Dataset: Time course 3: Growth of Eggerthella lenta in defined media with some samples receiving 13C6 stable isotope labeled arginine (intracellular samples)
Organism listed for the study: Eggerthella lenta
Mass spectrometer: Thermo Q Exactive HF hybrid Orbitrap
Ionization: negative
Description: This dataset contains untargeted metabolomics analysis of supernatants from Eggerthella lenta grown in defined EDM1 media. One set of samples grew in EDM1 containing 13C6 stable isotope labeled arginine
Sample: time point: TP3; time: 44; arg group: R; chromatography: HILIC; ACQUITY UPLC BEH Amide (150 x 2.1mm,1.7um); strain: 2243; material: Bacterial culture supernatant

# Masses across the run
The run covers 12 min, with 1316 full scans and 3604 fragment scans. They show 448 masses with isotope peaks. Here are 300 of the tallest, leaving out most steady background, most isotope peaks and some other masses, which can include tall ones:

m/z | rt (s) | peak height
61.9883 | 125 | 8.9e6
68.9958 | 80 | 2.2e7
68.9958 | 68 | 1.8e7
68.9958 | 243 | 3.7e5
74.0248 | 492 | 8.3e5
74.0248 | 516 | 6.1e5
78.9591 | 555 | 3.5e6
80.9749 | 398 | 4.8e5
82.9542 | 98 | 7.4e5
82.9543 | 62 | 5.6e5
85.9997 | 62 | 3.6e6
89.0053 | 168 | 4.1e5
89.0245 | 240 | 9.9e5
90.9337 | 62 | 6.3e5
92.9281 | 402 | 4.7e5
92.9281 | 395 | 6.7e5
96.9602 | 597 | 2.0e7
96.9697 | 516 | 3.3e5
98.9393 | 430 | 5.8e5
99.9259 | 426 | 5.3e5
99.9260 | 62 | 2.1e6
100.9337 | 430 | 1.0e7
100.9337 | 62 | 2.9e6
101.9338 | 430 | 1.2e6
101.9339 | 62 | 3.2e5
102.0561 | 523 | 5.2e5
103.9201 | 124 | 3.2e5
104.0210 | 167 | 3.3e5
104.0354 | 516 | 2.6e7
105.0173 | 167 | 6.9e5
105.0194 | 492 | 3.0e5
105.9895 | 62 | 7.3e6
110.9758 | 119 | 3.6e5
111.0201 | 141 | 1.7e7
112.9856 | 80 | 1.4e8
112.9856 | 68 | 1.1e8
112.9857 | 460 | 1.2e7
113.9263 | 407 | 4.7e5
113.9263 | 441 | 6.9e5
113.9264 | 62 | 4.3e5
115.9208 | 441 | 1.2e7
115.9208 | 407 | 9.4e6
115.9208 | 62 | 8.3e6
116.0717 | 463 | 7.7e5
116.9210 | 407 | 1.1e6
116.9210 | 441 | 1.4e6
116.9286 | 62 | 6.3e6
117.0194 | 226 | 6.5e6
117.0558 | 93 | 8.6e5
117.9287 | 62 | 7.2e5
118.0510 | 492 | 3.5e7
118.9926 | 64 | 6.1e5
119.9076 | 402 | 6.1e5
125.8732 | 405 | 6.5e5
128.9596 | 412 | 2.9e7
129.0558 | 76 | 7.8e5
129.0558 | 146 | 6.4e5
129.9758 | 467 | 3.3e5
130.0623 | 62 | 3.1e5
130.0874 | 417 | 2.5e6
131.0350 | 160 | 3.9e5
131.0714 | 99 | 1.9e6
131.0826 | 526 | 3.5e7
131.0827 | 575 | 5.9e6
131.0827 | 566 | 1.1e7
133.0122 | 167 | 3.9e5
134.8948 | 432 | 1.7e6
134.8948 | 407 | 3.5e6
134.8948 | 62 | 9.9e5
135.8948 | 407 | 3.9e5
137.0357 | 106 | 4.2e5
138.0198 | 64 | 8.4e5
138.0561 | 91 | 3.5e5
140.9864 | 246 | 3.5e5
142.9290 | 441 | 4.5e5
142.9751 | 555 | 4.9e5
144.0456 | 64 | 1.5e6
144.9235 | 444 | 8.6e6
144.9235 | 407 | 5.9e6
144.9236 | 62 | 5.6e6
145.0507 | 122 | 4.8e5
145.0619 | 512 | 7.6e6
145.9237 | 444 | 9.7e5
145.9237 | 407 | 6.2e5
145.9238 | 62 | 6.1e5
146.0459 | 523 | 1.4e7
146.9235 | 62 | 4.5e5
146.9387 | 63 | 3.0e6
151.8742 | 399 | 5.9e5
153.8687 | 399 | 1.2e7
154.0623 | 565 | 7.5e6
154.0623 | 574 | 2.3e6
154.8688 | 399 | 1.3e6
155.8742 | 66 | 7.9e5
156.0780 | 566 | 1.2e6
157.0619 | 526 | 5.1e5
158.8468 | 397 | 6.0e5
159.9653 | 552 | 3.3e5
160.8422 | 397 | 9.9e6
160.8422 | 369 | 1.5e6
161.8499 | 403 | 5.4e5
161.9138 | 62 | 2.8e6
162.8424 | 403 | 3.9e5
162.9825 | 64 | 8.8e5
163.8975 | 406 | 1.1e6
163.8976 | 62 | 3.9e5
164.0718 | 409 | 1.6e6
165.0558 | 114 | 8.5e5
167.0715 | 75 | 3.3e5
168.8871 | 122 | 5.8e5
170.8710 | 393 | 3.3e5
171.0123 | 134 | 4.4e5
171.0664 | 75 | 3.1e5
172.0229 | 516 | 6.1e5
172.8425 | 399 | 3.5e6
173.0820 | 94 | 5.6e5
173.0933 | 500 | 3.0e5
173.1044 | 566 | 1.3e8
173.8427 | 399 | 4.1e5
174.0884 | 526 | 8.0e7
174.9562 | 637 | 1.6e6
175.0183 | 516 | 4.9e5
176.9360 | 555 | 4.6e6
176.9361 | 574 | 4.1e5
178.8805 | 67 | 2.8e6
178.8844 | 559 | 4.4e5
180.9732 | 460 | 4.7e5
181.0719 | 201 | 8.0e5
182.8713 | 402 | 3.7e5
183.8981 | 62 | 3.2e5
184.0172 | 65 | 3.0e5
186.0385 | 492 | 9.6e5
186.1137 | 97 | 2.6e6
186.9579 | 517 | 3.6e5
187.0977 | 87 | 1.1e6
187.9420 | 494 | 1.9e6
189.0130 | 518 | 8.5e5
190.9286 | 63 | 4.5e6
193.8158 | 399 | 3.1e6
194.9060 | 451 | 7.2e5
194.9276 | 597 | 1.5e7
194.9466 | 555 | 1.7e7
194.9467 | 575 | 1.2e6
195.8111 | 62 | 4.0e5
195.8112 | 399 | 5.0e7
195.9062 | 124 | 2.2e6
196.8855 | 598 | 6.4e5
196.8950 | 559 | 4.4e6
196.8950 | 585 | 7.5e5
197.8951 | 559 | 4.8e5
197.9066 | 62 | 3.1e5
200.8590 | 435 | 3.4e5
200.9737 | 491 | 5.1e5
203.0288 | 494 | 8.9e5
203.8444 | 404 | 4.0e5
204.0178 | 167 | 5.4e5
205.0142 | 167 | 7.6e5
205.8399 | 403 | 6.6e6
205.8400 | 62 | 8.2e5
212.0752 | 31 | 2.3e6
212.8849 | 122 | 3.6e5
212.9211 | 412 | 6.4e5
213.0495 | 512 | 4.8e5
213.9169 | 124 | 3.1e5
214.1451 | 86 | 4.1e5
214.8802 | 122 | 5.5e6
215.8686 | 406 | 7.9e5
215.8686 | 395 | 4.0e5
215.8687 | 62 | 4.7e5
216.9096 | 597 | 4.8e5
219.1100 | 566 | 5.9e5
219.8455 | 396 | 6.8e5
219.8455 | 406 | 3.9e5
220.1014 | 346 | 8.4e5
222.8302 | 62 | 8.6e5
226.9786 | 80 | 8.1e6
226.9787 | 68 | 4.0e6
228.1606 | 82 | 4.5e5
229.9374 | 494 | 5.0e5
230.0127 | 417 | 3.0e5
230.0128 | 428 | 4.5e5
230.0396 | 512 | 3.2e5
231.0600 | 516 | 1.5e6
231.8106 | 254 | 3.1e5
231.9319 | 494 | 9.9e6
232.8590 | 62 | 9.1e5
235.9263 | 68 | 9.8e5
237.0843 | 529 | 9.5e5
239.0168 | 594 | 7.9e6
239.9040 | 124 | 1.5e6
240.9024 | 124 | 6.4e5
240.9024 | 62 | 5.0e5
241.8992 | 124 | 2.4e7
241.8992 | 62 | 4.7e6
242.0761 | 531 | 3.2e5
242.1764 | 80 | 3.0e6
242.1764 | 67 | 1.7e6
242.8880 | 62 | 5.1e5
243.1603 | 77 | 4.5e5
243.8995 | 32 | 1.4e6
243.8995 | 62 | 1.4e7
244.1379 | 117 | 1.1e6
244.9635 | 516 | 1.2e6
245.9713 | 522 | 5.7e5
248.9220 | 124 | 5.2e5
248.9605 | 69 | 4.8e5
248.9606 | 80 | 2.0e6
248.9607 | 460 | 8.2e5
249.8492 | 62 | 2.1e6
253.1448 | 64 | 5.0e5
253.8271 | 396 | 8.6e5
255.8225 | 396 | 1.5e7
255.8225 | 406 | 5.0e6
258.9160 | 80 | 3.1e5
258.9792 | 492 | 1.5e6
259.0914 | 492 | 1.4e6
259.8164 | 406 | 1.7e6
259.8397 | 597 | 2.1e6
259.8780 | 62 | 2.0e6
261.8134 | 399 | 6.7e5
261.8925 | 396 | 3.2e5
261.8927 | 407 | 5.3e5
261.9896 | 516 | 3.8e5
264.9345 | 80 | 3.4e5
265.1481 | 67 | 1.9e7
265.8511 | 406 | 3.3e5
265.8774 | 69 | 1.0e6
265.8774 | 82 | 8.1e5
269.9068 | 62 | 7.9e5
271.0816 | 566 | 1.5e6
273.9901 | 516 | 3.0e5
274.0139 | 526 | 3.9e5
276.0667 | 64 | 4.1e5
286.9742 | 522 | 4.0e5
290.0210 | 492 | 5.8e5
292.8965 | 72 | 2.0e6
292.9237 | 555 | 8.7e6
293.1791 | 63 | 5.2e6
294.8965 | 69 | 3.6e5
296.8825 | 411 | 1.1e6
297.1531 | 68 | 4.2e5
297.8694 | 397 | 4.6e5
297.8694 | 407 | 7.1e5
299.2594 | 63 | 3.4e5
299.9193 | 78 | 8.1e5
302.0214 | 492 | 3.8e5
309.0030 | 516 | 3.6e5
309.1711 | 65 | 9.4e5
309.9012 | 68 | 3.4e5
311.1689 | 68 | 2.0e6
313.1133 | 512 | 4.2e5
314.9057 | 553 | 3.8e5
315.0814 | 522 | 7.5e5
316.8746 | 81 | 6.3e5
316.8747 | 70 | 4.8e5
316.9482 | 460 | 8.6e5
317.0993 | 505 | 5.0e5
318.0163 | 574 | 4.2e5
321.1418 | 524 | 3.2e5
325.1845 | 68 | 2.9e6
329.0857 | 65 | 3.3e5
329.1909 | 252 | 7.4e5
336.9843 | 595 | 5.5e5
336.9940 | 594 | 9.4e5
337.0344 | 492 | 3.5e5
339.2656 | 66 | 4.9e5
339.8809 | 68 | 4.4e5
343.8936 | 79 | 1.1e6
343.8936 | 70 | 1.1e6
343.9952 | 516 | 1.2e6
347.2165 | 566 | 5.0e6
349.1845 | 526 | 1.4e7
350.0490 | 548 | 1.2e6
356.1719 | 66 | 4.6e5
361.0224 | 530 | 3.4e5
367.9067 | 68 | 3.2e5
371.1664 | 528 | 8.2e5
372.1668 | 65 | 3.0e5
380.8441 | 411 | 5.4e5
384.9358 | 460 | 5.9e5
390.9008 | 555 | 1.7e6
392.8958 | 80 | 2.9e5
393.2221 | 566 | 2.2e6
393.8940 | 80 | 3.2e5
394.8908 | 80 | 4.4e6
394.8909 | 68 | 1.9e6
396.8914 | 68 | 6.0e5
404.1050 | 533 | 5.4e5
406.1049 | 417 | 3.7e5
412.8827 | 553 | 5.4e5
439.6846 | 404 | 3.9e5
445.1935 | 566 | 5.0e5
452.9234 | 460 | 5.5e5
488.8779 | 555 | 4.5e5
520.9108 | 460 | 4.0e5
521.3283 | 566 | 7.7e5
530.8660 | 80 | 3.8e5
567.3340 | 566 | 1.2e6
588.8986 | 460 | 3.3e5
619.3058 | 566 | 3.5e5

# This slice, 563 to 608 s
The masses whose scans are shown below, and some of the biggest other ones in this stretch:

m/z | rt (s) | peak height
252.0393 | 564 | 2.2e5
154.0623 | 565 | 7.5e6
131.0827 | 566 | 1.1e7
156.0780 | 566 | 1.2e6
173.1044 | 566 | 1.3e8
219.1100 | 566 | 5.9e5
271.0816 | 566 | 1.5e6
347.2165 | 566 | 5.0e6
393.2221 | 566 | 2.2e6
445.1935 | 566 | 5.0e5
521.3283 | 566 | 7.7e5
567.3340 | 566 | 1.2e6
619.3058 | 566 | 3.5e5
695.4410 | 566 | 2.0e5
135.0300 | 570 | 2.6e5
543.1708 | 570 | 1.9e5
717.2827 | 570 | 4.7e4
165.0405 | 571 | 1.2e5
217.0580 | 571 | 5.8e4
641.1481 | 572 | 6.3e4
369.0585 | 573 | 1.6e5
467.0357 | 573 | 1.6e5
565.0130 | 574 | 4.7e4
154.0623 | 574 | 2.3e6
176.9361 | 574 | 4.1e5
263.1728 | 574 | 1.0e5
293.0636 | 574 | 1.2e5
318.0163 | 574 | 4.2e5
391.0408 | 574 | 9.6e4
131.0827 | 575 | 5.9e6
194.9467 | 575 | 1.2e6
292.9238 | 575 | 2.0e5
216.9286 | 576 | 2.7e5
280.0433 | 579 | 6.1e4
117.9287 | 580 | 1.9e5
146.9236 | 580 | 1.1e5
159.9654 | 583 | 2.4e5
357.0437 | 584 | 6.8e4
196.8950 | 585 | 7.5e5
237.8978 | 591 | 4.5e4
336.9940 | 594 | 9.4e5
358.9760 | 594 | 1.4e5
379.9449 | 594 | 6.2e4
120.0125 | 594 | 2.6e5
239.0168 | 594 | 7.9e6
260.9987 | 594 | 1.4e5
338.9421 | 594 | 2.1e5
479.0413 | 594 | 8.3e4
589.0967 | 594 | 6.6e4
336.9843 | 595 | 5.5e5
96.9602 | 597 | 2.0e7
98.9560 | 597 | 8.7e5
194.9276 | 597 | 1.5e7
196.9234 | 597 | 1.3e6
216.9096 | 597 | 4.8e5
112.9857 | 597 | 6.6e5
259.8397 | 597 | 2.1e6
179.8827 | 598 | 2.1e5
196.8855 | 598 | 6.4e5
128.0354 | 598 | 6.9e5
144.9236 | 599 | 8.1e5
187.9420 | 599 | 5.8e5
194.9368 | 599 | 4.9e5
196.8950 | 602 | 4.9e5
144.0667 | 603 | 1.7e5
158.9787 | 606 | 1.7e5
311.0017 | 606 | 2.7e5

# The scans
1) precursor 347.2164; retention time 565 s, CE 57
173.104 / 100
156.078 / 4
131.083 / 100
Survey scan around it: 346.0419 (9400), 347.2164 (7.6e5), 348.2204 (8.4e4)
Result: Ion formula C12H27N8O4-; adduct and structure open. Class: Carboxylic acids and derivatives.
Peaks:
131.083 C5H11N2O2-
156.078 C6H10N3O2-
173.104 C6H13N4O2-

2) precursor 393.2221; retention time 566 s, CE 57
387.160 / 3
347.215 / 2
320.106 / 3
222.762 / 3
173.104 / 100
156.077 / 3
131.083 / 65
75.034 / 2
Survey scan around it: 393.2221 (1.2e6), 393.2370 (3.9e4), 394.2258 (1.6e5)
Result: Comes out with scan 1, and together they fit one molecule, C12H28N8O4, as [M-H]- there and [M+HCOO]- here. That would make the ion C13H29N8O6-.
Peaks:
131.083 C5H11N2O2-
173.104 C6H13N4O2-

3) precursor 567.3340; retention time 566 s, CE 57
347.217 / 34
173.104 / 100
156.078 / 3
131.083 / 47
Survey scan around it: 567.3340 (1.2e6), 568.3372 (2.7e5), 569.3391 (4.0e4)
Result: Not annotated.

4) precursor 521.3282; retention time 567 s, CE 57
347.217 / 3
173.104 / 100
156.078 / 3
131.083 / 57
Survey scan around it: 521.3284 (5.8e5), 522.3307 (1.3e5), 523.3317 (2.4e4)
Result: Unassigned.

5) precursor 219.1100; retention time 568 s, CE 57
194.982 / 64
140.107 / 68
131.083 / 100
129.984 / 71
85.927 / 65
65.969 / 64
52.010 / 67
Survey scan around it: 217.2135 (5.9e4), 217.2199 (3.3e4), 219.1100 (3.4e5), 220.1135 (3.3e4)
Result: Best ion formula, uncertain: C7H15N4O4-. Much of the strong signal is not assigned to this ion.

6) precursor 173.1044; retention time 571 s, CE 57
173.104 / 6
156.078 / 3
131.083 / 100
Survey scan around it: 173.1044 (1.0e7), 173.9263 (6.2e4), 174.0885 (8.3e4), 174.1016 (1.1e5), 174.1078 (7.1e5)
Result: Appears at about the same time as scan 5, and the two masses fit one molecule, C6H14N4O2, as [M+HCOO]- there and [M-H]- here. The ion is then C6H13N4O2-.
Peaks:
131.083 C5H11N2O2-
173.104 C6H13N4O2- precursor

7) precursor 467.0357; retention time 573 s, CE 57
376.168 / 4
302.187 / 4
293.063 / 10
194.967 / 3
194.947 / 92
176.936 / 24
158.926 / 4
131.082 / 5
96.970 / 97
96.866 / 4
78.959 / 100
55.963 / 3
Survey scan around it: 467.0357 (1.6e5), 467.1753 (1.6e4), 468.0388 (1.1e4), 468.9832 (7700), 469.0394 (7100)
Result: Likely inorganic or metal-containing ion.

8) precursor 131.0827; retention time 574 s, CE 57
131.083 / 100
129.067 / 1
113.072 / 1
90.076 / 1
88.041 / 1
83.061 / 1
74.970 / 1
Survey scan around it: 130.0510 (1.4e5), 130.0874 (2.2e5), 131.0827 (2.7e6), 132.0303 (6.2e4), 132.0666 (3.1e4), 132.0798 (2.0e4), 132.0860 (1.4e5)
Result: C5H11N2O2-; most likely C5H12N2O2 as [M-H]-. No structure assigned. Class: Carboxylic acids and derivatives.
Peaks:
83.061 C4H7N2-
88.041 C3H6NO2-
113.072 C5H9N2O-
131.083 C5H11N2O2- precursor
Possible structures for C5H12N2O2 [M-H]- (probability):
2-(2-aminoethylamino)propanoic acid, CC(NCCN)C(=O)O: 22%
Ornithine, NCCCC(N)C(=O)O: 14%
something else: 64%

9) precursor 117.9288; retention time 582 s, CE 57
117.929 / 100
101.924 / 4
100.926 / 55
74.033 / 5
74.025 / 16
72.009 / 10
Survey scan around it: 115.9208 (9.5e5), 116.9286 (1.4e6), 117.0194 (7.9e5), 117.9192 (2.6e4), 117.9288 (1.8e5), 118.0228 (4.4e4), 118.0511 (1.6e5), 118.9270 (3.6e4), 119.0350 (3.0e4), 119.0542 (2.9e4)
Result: No annotation. The spectrum may be mixed.

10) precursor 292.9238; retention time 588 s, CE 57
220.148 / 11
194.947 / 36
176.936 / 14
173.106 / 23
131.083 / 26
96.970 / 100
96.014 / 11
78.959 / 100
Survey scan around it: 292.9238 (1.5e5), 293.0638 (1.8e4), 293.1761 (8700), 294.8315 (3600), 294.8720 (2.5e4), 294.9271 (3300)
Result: Likely inorganic or metal-containing ion.

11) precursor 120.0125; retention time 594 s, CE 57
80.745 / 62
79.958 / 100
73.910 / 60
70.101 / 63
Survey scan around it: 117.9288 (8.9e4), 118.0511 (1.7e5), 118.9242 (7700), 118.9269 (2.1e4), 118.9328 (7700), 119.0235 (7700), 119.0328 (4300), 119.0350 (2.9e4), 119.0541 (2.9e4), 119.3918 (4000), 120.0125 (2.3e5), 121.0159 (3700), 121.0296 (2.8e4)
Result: Best ion formula, uncertain: C3H6NO2S-. Much of the strong signal is not assigned to this ion.

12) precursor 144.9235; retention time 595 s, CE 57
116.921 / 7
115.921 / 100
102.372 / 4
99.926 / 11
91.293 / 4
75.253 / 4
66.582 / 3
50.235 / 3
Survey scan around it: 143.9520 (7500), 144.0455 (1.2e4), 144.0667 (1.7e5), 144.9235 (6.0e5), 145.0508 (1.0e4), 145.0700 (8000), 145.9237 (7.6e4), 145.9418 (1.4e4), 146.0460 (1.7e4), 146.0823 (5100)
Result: Likely inorganic or metal-containing ion.

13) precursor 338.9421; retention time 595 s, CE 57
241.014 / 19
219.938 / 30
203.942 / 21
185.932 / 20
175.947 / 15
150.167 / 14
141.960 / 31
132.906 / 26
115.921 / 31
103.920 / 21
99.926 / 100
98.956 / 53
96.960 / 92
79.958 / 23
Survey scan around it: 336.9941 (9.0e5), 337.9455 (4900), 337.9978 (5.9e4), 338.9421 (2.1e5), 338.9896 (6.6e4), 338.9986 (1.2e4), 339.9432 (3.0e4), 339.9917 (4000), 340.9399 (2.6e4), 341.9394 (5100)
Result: Likely inorganic or metal-containing ion.

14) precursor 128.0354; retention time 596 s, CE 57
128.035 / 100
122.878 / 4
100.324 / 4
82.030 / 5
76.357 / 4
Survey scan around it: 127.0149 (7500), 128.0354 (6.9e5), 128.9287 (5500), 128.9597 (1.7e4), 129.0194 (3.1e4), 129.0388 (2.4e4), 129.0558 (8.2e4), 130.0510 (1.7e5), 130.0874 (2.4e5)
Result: Ion formula C5H6NO3-; adduct and structure open. A better scan would help confirm this.

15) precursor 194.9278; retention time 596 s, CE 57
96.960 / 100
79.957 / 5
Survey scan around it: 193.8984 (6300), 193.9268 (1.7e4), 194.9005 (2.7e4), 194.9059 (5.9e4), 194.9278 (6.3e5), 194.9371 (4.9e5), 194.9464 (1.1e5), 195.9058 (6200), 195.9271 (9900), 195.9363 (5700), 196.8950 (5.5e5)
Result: Likely inorganic or metal-containing ion. A better scan would help confirm this. The spectrum may be mixed.

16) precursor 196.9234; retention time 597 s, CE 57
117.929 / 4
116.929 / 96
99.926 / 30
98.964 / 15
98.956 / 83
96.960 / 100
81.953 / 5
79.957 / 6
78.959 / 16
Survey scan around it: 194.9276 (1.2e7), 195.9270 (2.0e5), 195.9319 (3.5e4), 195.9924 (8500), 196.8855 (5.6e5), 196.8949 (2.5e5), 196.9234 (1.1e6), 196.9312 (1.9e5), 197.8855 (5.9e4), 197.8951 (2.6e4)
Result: Likely inorganic or metal-containing ion.

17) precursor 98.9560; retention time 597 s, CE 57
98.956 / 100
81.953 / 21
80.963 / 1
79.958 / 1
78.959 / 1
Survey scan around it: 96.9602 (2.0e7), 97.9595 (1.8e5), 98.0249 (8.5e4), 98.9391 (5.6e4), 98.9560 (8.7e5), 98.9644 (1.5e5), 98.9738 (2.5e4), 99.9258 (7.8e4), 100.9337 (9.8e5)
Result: Likely inorganic or metal-containing ion.

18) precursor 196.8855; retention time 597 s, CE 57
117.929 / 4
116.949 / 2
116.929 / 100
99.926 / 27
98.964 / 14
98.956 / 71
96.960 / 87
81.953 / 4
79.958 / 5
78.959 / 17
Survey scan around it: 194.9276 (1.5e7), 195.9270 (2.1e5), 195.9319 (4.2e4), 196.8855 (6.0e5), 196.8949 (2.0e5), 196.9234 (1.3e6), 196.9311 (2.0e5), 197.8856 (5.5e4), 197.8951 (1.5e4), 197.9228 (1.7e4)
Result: Likely inorganic or metal-containing ion. The spectrum may be mixed.

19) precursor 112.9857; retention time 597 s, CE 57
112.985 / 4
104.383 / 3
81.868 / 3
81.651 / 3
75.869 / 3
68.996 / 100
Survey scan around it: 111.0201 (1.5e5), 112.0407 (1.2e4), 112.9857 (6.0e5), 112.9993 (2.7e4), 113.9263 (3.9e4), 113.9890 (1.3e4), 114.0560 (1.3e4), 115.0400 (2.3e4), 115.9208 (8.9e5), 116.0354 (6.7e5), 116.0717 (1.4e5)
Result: [M-H]- of C2HF3O2, probably Trifluoroacetic acid, O=C(O)C(F)(F)F. Class: Carboxylic acids and derivatives. A better scan would help confirm this.
Peaks:
68.996 CF3-
112.985 C2F3O2- precursor
Possible structures for C2HF3O2 [M-H]- (probability):
Trifluoroacetic acid, O=C(O)C(F)(F)F: 77%
something else: 23%

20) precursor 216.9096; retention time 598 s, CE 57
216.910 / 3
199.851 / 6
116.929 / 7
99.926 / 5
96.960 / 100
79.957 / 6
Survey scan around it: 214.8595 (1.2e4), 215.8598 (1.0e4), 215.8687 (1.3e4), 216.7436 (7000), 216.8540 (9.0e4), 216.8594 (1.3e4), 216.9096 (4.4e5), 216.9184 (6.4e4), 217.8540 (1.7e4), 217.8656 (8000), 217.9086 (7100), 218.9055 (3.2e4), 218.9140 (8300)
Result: Likely inorganic or metal-containing ion.

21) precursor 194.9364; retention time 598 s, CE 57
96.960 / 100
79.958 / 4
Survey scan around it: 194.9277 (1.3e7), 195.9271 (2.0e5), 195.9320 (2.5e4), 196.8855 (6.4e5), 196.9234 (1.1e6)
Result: Likely inorganic or metal-containing ion. A better scan would help confirm this. The spectrum may be mixed.

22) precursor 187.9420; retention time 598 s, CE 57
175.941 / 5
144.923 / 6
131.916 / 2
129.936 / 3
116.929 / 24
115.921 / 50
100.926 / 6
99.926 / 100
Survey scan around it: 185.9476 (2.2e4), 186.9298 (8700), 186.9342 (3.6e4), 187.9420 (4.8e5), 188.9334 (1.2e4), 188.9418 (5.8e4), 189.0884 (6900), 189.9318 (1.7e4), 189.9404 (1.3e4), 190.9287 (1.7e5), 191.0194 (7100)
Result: Likely inorganic or metal-containing ion.

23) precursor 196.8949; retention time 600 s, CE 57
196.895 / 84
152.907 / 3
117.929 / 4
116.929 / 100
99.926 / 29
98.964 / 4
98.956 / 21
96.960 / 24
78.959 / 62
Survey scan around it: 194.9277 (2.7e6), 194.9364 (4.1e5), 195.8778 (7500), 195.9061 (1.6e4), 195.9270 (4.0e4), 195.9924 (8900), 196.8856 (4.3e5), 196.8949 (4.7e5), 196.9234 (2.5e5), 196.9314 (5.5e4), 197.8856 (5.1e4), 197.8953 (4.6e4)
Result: Likely inorganic or metal-containing ion. The spectrum may be mixed.

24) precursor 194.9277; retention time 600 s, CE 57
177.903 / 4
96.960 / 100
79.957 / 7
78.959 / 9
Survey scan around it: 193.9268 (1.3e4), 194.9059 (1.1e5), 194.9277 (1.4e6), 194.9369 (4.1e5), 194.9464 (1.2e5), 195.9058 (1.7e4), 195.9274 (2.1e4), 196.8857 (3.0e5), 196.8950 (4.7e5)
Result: Likely inorganic or metal-containing ion.

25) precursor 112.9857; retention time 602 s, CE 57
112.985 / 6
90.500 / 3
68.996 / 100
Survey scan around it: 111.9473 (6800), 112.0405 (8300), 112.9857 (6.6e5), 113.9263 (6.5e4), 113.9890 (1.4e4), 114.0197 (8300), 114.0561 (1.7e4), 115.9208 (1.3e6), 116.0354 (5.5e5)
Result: [M-H]- of C2HF3O2, probably Trifluoroacetic acid, O=C(O)C(F)(F)F. Class: Carboxylic acids and derivatives. A better scan would help confirm this.
Peaks:
68.996 CF3-
112.985 C2F3O2- precursor
Possible structures for C2HF3O2 [M-H]- (probability):
Trifluoroacetic acid, O=C(O)C(F)(F)F: 77%
something else: 23%

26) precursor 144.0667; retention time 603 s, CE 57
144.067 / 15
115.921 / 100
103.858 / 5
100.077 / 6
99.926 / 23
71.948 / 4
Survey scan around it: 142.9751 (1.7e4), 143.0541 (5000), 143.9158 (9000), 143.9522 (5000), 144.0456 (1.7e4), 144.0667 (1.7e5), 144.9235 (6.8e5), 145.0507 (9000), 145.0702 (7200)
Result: Best ion formula, uncertain: C6H10NO3-. Much of the strong signal is not assigned to this ion.

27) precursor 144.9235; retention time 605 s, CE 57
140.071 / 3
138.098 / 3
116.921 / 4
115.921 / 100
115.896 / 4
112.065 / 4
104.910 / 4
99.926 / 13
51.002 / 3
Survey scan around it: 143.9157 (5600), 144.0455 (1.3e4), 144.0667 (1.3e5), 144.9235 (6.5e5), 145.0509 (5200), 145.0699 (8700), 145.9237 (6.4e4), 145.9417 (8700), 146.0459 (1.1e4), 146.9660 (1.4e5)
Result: Likely inorganic or metal-containing ion.

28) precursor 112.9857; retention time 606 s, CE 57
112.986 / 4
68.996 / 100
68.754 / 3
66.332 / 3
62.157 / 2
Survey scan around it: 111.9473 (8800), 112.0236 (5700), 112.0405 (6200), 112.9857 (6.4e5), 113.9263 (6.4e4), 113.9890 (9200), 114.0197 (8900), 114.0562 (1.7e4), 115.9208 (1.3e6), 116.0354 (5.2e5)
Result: [M-H]- of C2HF3O2, probably Trifluoroacetic acid, O=C(O)C(F)(F)F. Class: Carboxylic acids and derivatives. A better scan would help confirm this.
Peaks:
68.996 CF3-
112.986 C2F3O2- precursor
Possible structures for C2HF3O2 [M-H]- (probability):
Trifluoroacetic acid, O=C(O)C(F)(F)F: 72%
2,2-difluoro-2-hydroxyacetyl fluoride, O=C(F)C(O)(F)F: 3%
something else: 25%

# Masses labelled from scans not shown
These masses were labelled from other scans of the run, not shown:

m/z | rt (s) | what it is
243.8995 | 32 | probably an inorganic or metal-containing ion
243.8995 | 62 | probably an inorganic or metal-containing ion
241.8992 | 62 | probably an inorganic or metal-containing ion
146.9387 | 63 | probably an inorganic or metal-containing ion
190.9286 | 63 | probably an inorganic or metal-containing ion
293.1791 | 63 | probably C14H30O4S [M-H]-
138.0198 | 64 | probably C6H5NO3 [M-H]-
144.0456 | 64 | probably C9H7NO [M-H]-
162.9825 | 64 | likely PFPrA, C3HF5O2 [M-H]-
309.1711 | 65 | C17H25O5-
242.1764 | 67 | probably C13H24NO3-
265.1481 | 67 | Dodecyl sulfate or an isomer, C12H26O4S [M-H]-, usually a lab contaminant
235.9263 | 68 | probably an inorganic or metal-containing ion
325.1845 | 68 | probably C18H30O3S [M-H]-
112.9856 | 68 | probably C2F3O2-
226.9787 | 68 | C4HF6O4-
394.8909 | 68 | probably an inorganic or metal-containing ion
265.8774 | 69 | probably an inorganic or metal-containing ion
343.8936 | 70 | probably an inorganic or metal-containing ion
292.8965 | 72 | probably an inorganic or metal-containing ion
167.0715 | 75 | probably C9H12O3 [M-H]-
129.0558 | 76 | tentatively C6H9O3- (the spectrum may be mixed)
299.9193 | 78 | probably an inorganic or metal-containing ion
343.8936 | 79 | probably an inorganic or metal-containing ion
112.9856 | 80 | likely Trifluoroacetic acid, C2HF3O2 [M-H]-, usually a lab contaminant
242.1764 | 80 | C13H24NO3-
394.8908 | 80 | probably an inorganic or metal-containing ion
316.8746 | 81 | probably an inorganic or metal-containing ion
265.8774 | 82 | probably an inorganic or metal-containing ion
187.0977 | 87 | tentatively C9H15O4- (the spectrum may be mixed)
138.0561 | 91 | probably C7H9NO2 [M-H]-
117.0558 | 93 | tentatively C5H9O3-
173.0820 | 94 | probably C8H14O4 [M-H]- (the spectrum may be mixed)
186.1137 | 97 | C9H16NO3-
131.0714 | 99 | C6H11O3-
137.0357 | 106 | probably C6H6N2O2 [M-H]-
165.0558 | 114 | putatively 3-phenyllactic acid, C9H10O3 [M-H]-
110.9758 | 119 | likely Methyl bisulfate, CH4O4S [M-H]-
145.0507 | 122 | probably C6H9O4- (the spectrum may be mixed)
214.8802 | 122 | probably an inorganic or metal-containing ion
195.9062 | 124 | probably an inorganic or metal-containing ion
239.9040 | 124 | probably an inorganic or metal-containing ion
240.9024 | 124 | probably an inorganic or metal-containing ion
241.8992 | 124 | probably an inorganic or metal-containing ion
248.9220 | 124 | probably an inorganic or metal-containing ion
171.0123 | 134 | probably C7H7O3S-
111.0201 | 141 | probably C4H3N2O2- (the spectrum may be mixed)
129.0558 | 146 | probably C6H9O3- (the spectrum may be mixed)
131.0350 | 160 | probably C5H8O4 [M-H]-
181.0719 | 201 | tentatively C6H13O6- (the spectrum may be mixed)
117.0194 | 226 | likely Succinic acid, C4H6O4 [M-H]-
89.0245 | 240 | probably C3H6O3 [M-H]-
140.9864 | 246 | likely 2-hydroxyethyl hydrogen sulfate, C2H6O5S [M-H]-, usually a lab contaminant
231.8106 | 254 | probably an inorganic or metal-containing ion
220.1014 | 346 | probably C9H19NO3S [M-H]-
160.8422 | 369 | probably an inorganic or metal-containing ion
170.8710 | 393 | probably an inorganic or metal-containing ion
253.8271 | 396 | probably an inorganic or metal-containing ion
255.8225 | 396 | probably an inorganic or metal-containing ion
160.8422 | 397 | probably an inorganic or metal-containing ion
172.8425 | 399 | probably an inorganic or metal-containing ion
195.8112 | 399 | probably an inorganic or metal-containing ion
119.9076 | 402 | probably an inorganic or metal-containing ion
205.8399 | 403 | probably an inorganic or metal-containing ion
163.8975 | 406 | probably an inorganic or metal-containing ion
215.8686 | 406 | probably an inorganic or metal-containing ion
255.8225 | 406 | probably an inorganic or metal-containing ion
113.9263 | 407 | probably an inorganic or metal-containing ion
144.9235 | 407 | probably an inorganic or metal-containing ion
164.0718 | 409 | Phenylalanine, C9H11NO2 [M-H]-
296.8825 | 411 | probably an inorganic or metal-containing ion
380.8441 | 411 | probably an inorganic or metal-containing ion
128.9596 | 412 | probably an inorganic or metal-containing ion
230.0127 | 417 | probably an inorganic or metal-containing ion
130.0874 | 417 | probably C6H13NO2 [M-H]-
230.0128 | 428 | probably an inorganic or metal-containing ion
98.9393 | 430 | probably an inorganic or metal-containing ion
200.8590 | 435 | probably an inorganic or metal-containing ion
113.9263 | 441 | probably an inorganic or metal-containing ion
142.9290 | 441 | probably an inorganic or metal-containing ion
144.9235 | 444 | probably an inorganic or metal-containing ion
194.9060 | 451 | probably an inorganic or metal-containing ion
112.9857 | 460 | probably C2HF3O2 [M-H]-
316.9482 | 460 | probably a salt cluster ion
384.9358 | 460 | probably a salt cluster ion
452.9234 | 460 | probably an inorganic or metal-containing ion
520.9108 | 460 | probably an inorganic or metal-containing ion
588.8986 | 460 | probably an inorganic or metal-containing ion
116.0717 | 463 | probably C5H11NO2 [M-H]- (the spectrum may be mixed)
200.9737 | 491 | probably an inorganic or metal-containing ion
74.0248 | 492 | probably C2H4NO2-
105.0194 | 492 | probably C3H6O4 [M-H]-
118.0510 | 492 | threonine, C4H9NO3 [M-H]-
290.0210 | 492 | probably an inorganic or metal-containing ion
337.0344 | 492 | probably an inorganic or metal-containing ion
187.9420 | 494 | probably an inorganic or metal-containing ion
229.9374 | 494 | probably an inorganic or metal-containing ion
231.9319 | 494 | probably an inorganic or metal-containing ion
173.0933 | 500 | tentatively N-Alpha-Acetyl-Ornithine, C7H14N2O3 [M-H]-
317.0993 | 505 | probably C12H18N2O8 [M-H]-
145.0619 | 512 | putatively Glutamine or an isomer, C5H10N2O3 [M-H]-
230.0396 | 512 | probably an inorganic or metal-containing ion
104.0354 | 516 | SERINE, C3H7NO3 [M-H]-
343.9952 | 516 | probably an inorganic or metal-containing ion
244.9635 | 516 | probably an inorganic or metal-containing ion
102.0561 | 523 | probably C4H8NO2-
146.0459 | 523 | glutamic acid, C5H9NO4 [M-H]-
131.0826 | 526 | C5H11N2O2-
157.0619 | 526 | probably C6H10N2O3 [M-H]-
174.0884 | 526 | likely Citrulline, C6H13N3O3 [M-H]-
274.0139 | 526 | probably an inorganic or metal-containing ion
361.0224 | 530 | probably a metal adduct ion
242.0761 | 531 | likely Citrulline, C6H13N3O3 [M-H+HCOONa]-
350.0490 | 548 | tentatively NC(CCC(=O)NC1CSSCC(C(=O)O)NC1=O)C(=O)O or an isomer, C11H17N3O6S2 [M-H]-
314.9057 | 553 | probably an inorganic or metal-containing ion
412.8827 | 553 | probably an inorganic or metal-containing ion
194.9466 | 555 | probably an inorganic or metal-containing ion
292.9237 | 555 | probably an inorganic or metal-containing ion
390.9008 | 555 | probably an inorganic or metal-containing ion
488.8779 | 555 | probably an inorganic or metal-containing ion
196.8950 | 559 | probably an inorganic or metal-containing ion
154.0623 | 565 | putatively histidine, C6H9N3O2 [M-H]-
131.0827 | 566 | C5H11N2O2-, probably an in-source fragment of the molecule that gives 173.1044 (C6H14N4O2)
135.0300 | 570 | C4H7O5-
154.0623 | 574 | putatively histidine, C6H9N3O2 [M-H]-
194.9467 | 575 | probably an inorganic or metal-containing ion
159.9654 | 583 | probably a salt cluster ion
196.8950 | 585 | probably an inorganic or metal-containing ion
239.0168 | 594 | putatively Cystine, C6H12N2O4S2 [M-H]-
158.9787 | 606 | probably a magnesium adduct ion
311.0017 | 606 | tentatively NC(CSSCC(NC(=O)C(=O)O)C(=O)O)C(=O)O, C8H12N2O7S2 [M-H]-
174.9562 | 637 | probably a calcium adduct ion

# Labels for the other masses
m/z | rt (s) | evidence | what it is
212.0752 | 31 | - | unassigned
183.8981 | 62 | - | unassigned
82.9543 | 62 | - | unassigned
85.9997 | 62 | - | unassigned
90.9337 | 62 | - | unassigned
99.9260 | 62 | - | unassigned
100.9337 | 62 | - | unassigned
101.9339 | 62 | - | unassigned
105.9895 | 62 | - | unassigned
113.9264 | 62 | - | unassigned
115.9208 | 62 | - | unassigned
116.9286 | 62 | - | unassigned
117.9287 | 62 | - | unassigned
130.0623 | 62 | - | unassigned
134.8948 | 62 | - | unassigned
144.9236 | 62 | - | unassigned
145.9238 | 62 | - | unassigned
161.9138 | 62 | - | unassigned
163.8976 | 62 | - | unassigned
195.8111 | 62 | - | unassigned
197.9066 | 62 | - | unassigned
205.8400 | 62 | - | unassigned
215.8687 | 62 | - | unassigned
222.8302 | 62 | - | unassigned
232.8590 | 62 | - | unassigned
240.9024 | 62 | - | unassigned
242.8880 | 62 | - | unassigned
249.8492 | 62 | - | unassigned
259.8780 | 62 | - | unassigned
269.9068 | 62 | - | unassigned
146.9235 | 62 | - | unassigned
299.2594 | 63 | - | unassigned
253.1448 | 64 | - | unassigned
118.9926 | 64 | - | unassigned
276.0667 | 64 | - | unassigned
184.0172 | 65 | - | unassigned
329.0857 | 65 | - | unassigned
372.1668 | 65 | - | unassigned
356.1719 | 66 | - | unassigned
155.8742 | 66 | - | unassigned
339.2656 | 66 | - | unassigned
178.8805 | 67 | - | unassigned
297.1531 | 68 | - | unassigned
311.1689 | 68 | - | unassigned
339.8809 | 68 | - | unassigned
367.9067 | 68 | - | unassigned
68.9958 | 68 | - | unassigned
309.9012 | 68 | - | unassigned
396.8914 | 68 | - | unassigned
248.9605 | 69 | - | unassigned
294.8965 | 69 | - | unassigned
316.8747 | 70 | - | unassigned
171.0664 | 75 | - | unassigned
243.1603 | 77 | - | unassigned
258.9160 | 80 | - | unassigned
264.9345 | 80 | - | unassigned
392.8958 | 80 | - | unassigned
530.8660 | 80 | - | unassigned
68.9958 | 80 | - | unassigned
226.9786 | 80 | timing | probably [2M-H]- of the molecule that gives 112.9856 (likely Trifluoroacetic acid), usually a lab contaminant
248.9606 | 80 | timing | probably [2M+Na-2H]- of the molecule that gives 112.9856 (likely Trifluoroacetic acid), usually a lab contaminant
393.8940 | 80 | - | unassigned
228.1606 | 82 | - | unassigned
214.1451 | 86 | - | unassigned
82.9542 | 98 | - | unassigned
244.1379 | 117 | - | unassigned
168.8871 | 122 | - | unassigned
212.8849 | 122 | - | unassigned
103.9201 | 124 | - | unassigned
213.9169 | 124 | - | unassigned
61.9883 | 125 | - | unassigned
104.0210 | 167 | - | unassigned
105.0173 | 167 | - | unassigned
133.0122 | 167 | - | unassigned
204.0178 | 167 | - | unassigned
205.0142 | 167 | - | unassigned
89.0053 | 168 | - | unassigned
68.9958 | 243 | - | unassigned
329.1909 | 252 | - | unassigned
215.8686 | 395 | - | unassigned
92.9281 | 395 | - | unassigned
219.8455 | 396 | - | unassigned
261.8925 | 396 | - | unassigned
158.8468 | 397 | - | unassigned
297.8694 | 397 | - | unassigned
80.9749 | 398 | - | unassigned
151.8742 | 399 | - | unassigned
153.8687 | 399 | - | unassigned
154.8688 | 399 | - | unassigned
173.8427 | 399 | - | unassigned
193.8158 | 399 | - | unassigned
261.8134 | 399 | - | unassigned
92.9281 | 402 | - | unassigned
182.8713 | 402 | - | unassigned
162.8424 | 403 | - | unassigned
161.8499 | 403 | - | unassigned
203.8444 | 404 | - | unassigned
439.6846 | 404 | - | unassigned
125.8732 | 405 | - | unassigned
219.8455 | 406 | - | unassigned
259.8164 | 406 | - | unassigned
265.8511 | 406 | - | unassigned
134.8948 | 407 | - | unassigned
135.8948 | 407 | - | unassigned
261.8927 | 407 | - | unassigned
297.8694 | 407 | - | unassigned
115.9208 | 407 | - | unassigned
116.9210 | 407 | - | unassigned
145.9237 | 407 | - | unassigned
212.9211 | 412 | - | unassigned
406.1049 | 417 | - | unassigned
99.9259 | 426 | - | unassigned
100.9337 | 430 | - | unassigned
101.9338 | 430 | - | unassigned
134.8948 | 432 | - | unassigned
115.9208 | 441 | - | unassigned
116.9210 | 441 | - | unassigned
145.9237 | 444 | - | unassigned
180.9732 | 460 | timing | probably [M-H+HCOONa]- of the molecule that gives 112.9857 (C2HF3O2)
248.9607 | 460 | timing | probably [2M+Na-2H]- of the molecule that gives 112.9857 (C2HF3O2)
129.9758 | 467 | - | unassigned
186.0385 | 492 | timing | probably [M-H+HCOONa]- of the molecule that gives 118.0510 (threonine)
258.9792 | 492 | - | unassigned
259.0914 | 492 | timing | probably [2M+Na-2H]- of the molecule that gives 118.0510 (threonine)
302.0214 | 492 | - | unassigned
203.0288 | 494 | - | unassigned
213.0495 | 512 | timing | probably [M-H+HCOONa]- of the molecule that gives 145.0619 (putatively Glutamine or an isomer)
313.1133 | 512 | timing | probably [2M+Na-2H]- of the molecule that gives 145.0619 (putatively Glutamine or an isomer)
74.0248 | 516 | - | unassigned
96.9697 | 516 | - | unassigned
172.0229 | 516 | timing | probably [M-H+HCOONa]- of the molecule that gives 104.0354 (SERINE)
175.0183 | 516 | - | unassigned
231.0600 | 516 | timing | probably [2M+Na-2H]- of the molecule that gives 104.0354 (SERINE)
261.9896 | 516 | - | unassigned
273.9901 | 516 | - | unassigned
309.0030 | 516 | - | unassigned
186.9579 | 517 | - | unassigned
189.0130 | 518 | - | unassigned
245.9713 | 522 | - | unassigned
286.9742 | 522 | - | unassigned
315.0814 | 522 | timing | probably [2M+Na-2H]- of the molecule that gives 146.0459 (glutamic acid)
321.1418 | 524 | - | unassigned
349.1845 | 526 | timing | probably [2M-H]- of the molecule that gives 174.0884 (likely Citrulline)
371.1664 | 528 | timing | probably [2M+Na-2H]- of the molecule that gives 242.0761 (likely Citrulline)
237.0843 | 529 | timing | probably [M+NO3]- of the molecule that gives 242.0761 (likely Citrulline)
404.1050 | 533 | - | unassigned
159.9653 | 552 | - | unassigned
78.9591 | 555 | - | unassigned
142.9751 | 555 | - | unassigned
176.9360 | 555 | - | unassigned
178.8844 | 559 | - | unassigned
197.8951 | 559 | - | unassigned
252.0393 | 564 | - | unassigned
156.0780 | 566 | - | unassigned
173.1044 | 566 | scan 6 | C6H13N4O2-, which with 219.1100, 347.2165 and 131.0827 fits [M-H]- of C6H14N4O2
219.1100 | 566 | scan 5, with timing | probably [M+HCOO]- of the molecule that gives 173.1044 (C6H14N4O2)
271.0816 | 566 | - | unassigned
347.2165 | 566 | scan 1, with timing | probably [2M-H]- of the molecule that gives 173.1044 (C6H14N4O2)
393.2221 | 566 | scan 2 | probably C13H29N8O6-, which with 695.4410 fits [M+HCOO]- of C12H28N8O4
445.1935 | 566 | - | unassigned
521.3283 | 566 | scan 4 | unassigned
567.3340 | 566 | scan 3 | unassigned
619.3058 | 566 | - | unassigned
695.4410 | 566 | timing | probably [2M-H]- of the molecule that gives 393.2221 (C12H28N8O4)
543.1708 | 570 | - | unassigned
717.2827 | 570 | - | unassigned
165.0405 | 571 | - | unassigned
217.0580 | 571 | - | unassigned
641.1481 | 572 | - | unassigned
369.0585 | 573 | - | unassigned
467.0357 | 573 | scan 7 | probably an inorganic or metal-containing ion
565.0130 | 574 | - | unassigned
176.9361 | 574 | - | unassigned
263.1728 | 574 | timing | probably [2M-H]- of the molecule that gives 131.0827 (C5H12N2O2)
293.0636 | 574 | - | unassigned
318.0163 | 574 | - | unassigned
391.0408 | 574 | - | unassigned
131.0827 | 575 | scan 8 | probably C5H12N2O2 [M-H]-
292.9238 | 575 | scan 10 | probably an inorganic or metal-containing ion
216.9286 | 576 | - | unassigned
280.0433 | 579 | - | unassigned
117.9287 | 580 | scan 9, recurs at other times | unassigned (perhaps background, or a peak's tail)
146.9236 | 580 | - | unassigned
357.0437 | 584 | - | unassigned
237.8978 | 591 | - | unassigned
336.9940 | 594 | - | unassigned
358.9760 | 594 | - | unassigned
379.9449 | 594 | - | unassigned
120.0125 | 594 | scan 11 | tentatively C3H6NO2S- (the spectrum may be mixed)
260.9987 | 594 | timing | probably [M+Na-2H]- of the molecule that gives 239.0168 (putatively Cystine)
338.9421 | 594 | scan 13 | probably an inorganic or metal-containing ion
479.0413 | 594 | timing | probably [2M-H]- of the molecule that gives 239.0168 (putatively Cystine)
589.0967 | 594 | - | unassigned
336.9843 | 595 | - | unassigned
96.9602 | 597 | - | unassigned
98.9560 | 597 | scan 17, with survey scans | probably an isotope peak of 96.9602
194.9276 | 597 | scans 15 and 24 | probably an inorganic or metal-containing ion
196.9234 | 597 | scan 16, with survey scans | probably an isotope peak of 194.9276
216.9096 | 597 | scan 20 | probably an inorganic or metal-containing ion
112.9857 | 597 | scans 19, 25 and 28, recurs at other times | likely Trifluoroacetic acid, C2HF3O2 [M-H]-, usually a lab contaminant (perhaps background, or a peak's tail)
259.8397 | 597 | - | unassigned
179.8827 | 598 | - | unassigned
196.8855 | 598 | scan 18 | probably an inorganic or metal-containing ion
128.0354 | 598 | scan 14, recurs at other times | probably C5H6NO3- (perhaps background, or a peak's tail)
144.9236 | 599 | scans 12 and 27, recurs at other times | probably an inorganic or metal-containing ion (perhaps background, or a peak's tail)
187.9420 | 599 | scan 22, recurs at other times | probably an inorganic or metal-containing ion (perhaps background, or a peak's tail)
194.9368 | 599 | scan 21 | probably an inorganic or metal-containing ion
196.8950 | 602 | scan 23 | probably an inorganic or metal-containing ion
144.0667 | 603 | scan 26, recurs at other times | tentatively C6H10NO3- (the spectrum may be mixed) (perhaps background, or a peak's tail)

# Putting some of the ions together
- At 80 s, 3 masses probably come from one molecule, likely Trifluoroacetic acid (C2HF3O2), usually a lab contaminant: 112.9856 [M-H]-, 226.9786 [2M-H]- and 248.9606 [2M+Na-2H]-.
- At 460 s, 3 masses probably come from one molecule, C2HF3O2: 112.9857 [M-H]-, 180.9732 [M-H+HCOONa]- and 248.9607 [2M+Na-2H]-.
- At 492 s, 3 masses probably come from one molecule, threonine (C4H9NO3): 118.0510 [M-H]-, 186.0385 [M-H+HCOONa]- and 259.0914 [2M+Na-2H]-.
- At 512 s, 3 masses probably come from one molecule, putatively Glutamine or an isomer (C5H10N2O3): 145.0619 [M-H]-, 213.0495 [M-H+HCOONa]- and 313.1133 [2M+Na-2H]-.
- At 516 s, 3 masses probably come from one molecule, SERINE (C3H7NO3): 104.0354 [M-H]-, 172.0229 [M-H+HCOONa]- and 231.0600 [2M+Na-2H]-.
- At 523 s, 2 masses probably come from one molecule, glutamic acid (C5H9NO4): 146.0459 [M-H]- and 315.0814 [2M+Na-2H]-.
- At 526 s, 2 masses probably come from one molecule, likely Citrulline (C6H13N3O3): 174.0884 [M-H]- and 349.1845 [2M-H]-.
- At 531 s, 3 masses probably come from one molecule, likely Citrulline (C6H13N3O3): 242.0761 [M-H+HCOONa]-, 237.0843 [M+NO3]- and 371.1664 [2M+Na-2H]-.
- At 566 s, 4 masses probably come from one molecule, C6H14N4O2: 173.1044 [M-H]-, 219.1100 [M+HCOO]-, 347.2165 [2M-H]- and 131.0827 fragment.
- At 566 s, 2 masses probably come from one molecule, C12H28N8O4: 393.2221 [M+HCOO]- and 695.4410 [2M-H]-.
- At 575 s, 2 masses probably come from one molecule, C5H12N2O2: 131.0827 [M-H]- and 263.1728 [2M-H]-.
- At 594 s, 3 masses probably come from one molecule, putatively Cystine (C6H12N2O4S2): 239.0168 [M-H]-, 260.9987 [M+Na-2H]- and 479.0413 [2M-H]-.